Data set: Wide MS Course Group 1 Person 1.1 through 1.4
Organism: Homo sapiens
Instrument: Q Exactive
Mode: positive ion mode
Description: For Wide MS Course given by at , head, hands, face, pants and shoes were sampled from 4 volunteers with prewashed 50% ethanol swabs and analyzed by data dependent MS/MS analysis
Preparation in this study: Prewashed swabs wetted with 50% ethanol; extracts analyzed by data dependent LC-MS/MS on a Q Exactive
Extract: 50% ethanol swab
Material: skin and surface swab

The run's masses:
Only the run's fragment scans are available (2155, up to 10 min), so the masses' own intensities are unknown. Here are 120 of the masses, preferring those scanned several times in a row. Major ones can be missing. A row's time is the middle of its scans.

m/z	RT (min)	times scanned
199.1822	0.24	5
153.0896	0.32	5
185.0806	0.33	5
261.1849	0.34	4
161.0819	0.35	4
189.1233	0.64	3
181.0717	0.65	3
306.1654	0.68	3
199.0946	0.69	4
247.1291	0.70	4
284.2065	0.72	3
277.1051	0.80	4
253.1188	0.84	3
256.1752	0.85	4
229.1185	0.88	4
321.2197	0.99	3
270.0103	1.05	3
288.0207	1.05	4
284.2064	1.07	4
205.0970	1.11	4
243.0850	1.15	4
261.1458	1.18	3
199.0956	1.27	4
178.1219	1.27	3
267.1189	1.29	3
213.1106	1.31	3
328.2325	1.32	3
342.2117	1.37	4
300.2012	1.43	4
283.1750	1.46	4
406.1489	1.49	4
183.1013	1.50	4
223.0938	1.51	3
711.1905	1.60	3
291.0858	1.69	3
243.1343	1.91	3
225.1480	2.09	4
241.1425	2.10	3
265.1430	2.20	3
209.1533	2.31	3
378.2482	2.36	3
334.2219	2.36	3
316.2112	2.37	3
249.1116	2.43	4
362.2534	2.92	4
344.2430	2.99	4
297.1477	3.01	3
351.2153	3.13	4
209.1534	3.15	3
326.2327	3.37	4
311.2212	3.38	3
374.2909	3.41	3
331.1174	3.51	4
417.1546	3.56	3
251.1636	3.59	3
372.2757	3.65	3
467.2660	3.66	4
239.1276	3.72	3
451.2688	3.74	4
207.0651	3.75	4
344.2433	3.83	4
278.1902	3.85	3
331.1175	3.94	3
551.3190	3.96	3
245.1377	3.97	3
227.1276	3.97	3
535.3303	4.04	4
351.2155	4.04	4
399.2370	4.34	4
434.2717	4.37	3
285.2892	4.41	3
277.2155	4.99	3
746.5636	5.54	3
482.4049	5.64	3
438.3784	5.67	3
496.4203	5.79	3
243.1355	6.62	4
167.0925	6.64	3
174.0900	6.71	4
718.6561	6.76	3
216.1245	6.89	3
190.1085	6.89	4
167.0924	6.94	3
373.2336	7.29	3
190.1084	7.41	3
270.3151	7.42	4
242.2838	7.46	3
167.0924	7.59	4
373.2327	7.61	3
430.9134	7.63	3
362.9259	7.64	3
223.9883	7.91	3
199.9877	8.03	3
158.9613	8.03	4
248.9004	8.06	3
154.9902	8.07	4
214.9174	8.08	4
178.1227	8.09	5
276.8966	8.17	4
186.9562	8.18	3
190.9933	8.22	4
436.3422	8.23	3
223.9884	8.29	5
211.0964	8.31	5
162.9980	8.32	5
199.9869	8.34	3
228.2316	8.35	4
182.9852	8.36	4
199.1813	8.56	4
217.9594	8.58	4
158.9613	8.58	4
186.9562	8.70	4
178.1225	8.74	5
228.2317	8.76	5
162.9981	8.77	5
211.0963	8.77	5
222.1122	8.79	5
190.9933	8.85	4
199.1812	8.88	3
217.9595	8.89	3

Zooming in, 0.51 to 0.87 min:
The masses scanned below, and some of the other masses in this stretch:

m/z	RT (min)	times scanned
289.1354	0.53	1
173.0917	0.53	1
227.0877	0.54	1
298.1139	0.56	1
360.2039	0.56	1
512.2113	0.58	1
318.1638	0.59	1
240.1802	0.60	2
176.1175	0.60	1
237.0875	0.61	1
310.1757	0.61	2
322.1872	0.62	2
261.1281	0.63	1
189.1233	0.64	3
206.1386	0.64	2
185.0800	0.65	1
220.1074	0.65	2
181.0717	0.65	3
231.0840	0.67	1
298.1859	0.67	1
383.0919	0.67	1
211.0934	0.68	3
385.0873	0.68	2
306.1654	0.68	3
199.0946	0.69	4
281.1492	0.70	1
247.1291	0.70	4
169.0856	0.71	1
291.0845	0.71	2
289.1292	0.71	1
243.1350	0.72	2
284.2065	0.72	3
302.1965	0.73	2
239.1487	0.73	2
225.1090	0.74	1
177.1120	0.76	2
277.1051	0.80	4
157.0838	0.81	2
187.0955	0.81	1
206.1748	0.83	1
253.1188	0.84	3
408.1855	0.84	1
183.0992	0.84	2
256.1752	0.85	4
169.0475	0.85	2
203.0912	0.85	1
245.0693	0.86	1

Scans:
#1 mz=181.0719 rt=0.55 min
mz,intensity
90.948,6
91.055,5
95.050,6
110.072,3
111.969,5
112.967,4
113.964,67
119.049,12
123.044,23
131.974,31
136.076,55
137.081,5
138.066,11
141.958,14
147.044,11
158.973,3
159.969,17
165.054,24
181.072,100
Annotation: Neutral losses: HNCO to 138.066. Tentative composition C7H9N4O2+.

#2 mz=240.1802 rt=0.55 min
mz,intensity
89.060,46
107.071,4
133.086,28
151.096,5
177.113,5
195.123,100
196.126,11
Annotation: Neutral losses: C2H7N to 195.123. Likely 3,6,9,12-Tetraoxatetradecan-1-ol, CCOCCOCCOCCOCCO (C10H22O5, [M+NH4]+). Likely class: Organooxygen compounds.
Possible structures for C10H22O5 [M+NH4]+ (probability):
- 3,6,9,12-Tetraoxatetradecan-1-ol, CCOCCOCCOCCOCCO 73%
- none of these 27%

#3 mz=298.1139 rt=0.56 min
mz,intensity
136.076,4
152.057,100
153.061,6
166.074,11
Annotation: Neutral losses: C6H10O4 to 152.057. Tentative composition C11H16N5O5+.

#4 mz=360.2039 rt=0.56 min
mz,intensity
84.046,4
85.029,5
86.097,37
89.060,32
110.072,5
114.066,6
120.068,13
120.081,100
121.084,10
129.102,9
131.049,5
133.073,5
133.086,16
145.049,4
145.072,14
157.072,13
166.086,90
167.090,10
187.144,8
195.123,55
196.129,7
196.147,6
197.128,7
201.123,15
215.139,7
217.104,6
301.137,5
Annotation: Fragments with one fitting formula: 133.086 C6H13O3+, 129.102 C6H13N2O+, 120.081 C8H10N+, 89.060 C4H9O2+, 86.097 C5H12N+. Often a marker: 133.086 (polyethylene glycol unit), 120.081 (phenylalanine immonium), 89.060 (polyethylene glycol unit); isomers are possible.

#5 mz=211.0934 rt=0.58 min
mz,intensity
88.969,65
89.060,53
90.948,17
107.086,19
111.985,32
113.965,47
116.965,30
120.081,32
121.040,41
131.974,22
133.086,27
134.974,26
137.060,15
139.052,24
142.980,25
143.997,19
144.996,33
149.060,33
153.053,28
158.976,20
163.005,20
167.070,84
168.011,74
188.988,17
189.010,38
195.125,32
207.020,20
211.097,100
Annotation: Fragments with one fitting formula: 133.086 C6H13O3+, 89.060 C4H9O2+. Often a marker: 133.086 (polyethylene glycol unit), 89.060 (polyethylene glycol unit); isomers are possible.

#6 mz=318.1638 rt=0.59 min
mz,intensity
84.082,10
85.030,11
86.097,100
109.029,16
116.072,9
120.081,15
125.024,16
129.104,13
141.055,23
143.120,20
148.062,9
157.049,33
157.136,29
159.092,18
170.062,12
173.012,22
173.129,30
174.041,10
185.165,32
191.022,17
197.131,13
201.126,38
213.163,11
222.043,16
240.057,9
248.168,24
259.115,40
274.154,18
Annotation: Fragments with one fitting formula: 173.129 C8H17N2O2+, 159.092 C10H11N2+, 120.081 C8H10N+, 109.029 C6H5O2+, 86.097 C5H12N+. Often a marker: 159.092 (tryptophan immonium), 120.081 (phenylalanine immonium), 86.097 (leucine or isoleucine immonium); isomers are possible.

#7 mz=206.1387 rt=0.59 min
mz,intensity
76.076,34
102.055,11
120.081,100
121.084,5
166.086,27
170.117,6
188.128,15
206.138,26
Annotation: Neutral losses: H2O to 188.128. Likely Dexpanthenol, CC(C)(CO)C(O)C(=O)NCCCO (C9H19NO4, [M+H]+).
Possible structures for C9H19NO4 [M+H]+ (probability):
- Dexpanthenol, CC(C)(CO)C(O)C(=O)NCCCO 74%
- none of these 26%

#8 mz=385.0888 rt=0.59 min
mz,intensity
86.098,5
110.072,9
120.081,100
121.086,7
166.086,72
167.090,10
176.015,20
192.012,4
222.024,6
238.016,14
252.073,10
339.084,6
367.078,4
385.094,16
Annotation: Fragments with one fitting formula: 120.081 C8H10N+, 110.072 C5H8N3+. Often a marker: 120.081 (phenylalanine immonium); isomers are possible.

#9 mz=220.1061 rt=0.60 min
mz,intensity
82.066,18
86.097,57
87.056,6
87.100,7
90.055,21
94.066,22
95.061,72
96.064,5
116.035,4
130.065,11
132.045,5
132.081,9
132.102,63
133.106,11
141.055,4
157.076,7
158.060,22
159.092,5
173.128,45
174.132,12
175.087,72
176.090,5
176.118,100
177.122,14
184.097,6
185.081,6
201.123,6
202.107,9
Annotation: Fragments with one fitting formula: 95.061 C5H7N2+, 94.066 C6H8N+, 90.055 C3H8NO2+, 86.097 C5H12N+, 82.066 C5H8N+. Often a marker: 86.097 (leucine or isoleucine immonium); isomers are possible.

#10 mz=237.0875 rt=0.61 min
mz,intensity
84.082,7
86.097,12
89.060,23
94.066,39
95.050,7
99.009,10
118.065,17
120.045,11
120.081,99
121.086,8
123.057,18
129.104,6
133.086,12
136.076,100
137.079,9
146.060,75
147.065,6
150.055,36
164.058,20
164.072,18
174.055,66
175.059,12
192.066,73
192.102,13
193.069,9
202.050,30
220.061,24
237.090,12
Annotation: Reads as calcium adduct ion (CaC7H19NO5+).

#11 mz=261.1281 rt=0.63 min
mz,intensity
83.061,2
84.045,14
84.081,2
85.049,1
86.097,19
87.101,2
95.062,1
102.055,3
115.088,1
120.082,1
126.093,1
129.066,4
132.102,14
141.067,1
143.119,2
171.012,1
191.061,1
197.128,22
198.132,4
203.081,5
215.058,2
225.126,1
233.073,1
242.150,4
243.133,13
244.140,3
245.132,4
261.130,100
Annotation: Fragments with one fitting formula: 132.102 C6H14NO2+, 129.066 C5H9N2O2+, 102.055 C4H8NO2+, 86.097 C5H12N+, 84.045 C4H6NO+. Often a marker: 86.097 (leucine or isoleucine immonium), 84.045 (glutamate or glutamine fragment); isomers are possible.

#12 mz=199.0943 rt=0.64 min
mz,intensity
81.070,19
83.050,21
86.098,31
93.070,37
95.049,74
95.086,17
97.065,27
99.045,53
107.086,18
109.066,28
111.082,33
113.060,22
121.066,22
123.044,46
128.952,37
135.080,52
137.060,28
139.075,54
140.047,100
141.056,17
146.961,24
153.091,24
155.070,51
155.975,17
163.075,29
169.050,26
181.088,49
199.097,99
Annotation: Fragments with one fitting formula: 155.070 C8H11O3+, 123.044 C7H7O2+.

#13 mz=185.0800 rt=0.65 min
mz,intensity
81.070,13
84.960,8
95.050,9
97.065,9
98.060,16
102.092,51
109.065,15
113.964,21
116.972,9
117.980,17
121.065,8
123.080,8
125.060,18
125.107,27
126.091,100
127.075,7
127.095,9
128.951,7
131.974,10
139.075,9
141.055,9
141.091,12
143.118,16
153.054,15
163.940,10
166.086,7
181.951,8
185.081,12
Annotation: Neutral losses: CH4O to 153.054, CO2 to 141.091, C2H4O2 to 125.060. The ion is C9H13O4+. This scan alone may not settle the call. Much of the strong signal is not assigned to this ion.

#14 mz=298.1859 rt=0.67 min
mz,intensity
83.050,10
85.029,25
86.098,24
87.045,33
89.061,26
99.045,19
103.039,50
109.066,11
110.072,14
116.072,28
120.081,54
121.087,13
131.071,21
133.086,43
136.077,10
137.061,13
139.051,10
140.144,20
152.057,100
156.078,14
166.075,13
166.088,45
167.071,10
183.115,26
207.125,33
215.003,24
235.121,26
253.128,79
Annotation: Neutral losses: C2H7N to 253.128. Tentative composition C12H28NO7+. This spectrum alone may not be enough to confirm it.

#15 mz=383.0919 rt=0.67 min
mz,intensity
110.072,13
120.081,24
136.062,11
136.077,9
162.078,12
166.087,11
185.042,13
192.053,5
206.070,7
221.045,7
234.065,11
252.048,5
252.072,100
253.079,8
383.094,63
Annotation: Fragments with one fitting formula: 166.087 C9H12NO2+, 162.078 C7H8N5+, 136.062 C5H6N5+, 120.081 C8H10N+. Often a marker: 120.081 (phenylalanine immonium); isomers are possible.

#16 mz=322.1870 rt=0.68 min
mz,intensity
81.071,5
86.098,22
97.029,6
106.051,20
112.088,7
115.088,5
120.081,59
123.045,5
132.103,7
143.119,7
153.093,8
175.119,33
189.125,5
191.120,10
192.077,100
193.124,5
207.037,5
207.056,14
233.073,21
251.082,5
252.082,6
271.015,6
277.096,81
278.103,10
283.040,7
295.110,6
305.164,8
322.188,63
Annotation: Tentative composition C15H24N5O3+.

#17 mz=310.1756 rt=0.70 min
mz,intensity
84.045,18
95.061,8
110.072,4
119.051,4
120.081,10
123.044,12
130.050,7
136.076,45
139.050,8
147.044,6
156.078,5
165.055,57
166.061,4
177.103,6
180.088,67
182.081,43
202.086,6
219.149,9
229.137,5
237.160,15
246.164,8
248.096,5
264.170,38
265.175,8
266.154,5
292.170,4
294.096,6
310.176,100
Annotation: Neutral losses: CH2O2 to 264.170. Likely formula C15H23N3O4 ([M+H]+, ion C15H24N3O4+).
Possible structures for C15H23N3O4 [M+H]+ (probability):
- H-Lys-Tyr-OH, NCCCCC(N)C(=O)NC(Cc1ccc(O)cc1)C(=O)O 14%
- tyrosyllysine, NCCCCC(NC(=O)C(N)Cc1ccc(O)cc1)C(=O)O 3%
- none of these 83%

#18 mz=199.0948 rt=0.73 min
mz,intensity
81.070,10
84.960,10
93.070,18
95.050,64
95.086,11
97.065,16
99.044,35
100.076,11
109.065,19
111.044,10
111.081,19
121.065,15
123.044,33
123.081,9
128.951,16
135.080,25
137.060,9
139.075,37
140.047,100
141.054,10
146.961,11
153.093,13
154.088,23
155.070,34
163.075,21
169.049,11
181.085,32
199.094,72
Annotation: Neutral losses: H2O to 181.085, 2 H2O to 163.075. Fragments with one fitting formula: 155.070 C8H11O3+, 135.080 C9H11O+, 123.044 C7H7O2+, 111.081 C7H11O+, 109.065 C7H9O+.

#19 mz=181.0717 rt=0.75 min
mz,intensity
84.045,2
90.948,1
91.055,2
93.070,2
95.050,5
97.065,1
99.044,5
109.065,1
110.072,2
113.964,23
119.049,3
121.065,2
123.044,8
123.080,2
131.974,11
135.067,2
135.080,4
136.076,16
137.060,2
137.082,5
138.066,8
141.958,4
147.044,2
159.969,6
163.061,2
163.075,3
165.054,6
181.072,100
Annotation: Neutral losses: HNCO to 138.066, CO2 to 137.082. Tentative composition C7H9N4O2+.

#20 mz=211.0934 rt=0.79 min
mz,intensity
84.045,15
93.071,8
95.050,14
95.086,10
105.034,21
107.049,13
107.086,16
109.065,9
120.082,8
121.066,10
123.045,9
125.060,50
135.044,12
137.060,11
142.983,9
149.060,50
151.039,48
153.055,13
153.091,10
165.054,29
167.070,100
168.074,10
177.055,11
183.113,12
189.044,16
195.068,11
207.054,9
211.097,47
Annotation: Tentative composition C9H16NaO4+. This spectrum alone may not be enough to confirm it.

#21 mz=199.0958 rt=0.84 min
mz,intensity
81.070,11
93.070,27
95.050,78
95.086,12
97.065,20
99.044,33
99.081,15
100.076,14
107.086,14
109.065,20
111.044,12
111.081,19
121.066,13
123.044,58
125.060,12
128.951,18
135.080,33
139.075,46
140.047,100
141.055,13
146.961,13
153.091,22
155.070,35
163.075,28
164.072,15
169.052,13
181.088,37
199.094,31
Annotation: Neutral losses: 2 H2O to 163.075, CH2O2 to 153.091, C2H4O2 to 139.075, CH2O2 + H2O to 135.080. Likely formula C10H14O4 ([M+H]+, ion C10H15O4+). This scan alone may not settle the call.

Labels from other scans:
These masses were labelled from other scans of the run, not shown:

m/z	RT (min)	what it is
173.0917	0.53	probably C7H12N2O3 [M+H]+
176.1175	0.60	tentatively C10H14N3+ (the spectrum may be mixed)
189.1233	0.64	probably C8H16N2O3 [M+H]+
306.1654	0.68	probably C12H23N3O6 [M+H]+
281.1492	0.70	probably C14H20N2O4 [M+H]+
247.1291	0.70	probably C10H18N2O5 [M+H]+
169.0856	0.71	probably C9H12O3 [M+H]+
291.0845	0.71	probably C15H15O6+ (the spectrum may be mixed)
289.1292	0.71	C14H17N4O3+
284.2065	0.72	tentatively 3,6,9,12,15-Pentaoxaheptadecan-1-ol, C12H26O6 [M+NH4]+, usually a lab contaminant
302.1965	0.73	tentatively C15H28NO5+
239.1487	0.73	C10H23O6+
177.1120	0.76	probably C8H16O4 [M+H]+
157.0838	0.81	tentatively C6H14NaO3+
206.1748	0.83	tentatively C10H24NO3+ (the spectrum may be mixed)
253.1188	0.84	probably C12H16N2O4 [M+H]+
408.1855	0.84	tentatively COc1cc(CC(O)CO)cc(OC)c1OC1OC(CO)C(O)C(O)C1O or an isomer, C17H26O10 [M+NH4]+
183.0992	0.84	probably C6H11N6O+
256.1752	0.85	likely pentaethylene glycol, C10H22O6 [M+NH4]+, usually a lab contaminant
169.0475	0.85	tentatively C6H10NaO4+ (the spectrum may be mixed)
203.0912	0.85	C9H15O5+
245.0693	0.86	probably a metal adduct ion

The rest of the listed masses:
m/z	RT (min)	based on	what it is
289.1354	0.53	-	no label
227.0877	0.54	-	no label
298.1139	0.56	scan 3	tentatively C11H16N5O5+
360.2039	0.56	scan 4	no label
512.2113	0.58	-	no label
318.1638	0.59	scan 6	no label
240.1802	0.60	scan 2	likely 3,6,9,12-Tetraoxatetradecan-1-ol, C10H22O5 [M+NH4]+, usually a lab contaminant
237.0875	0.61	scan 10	probably a calcium adduct ion
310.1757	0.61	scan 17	probably C15H23N3O4 [M+H]+
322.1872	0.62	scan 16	tentatively C15H24N5O3+
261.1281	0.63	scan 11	no label
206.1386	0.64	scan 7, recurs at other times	likely Dexpanthenol, C9H19NO4 [M+H]+ (perhaps background, or a peak's tail)
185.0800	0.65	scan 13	probably C9H13O4+ (the spectrum may be mixed)
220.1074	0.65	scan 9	no label
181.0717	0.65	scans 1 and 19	tentatively C7H9N4O2+
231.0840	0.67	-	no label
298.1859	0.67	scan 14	tentatively C12H28NO7+
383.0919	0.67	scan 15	no label
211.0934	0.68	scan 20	tentatively C9H16NaO4+
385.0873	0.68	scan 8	no label
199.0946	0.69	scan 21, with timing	probably C10H14O4 [M+H]+, though it may just be [M+Na]+ of the molecule that gives 177.1120 (C8H16O4)
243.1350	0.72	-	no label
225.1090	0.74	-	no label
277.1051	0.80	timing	probably [M+K]+ of the molecule that gives 256.1752 (likely pentaethylene glycol), usually a lab contaminant
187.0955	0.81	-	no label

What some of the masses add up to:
- At 0.85 min, 2 masses probably come from one molecule, likely pentaethylene glycol (C10H22O6), usually a lab contaminant: 256.1752 [M+NH4]+ and 277.1051 [M+K]+.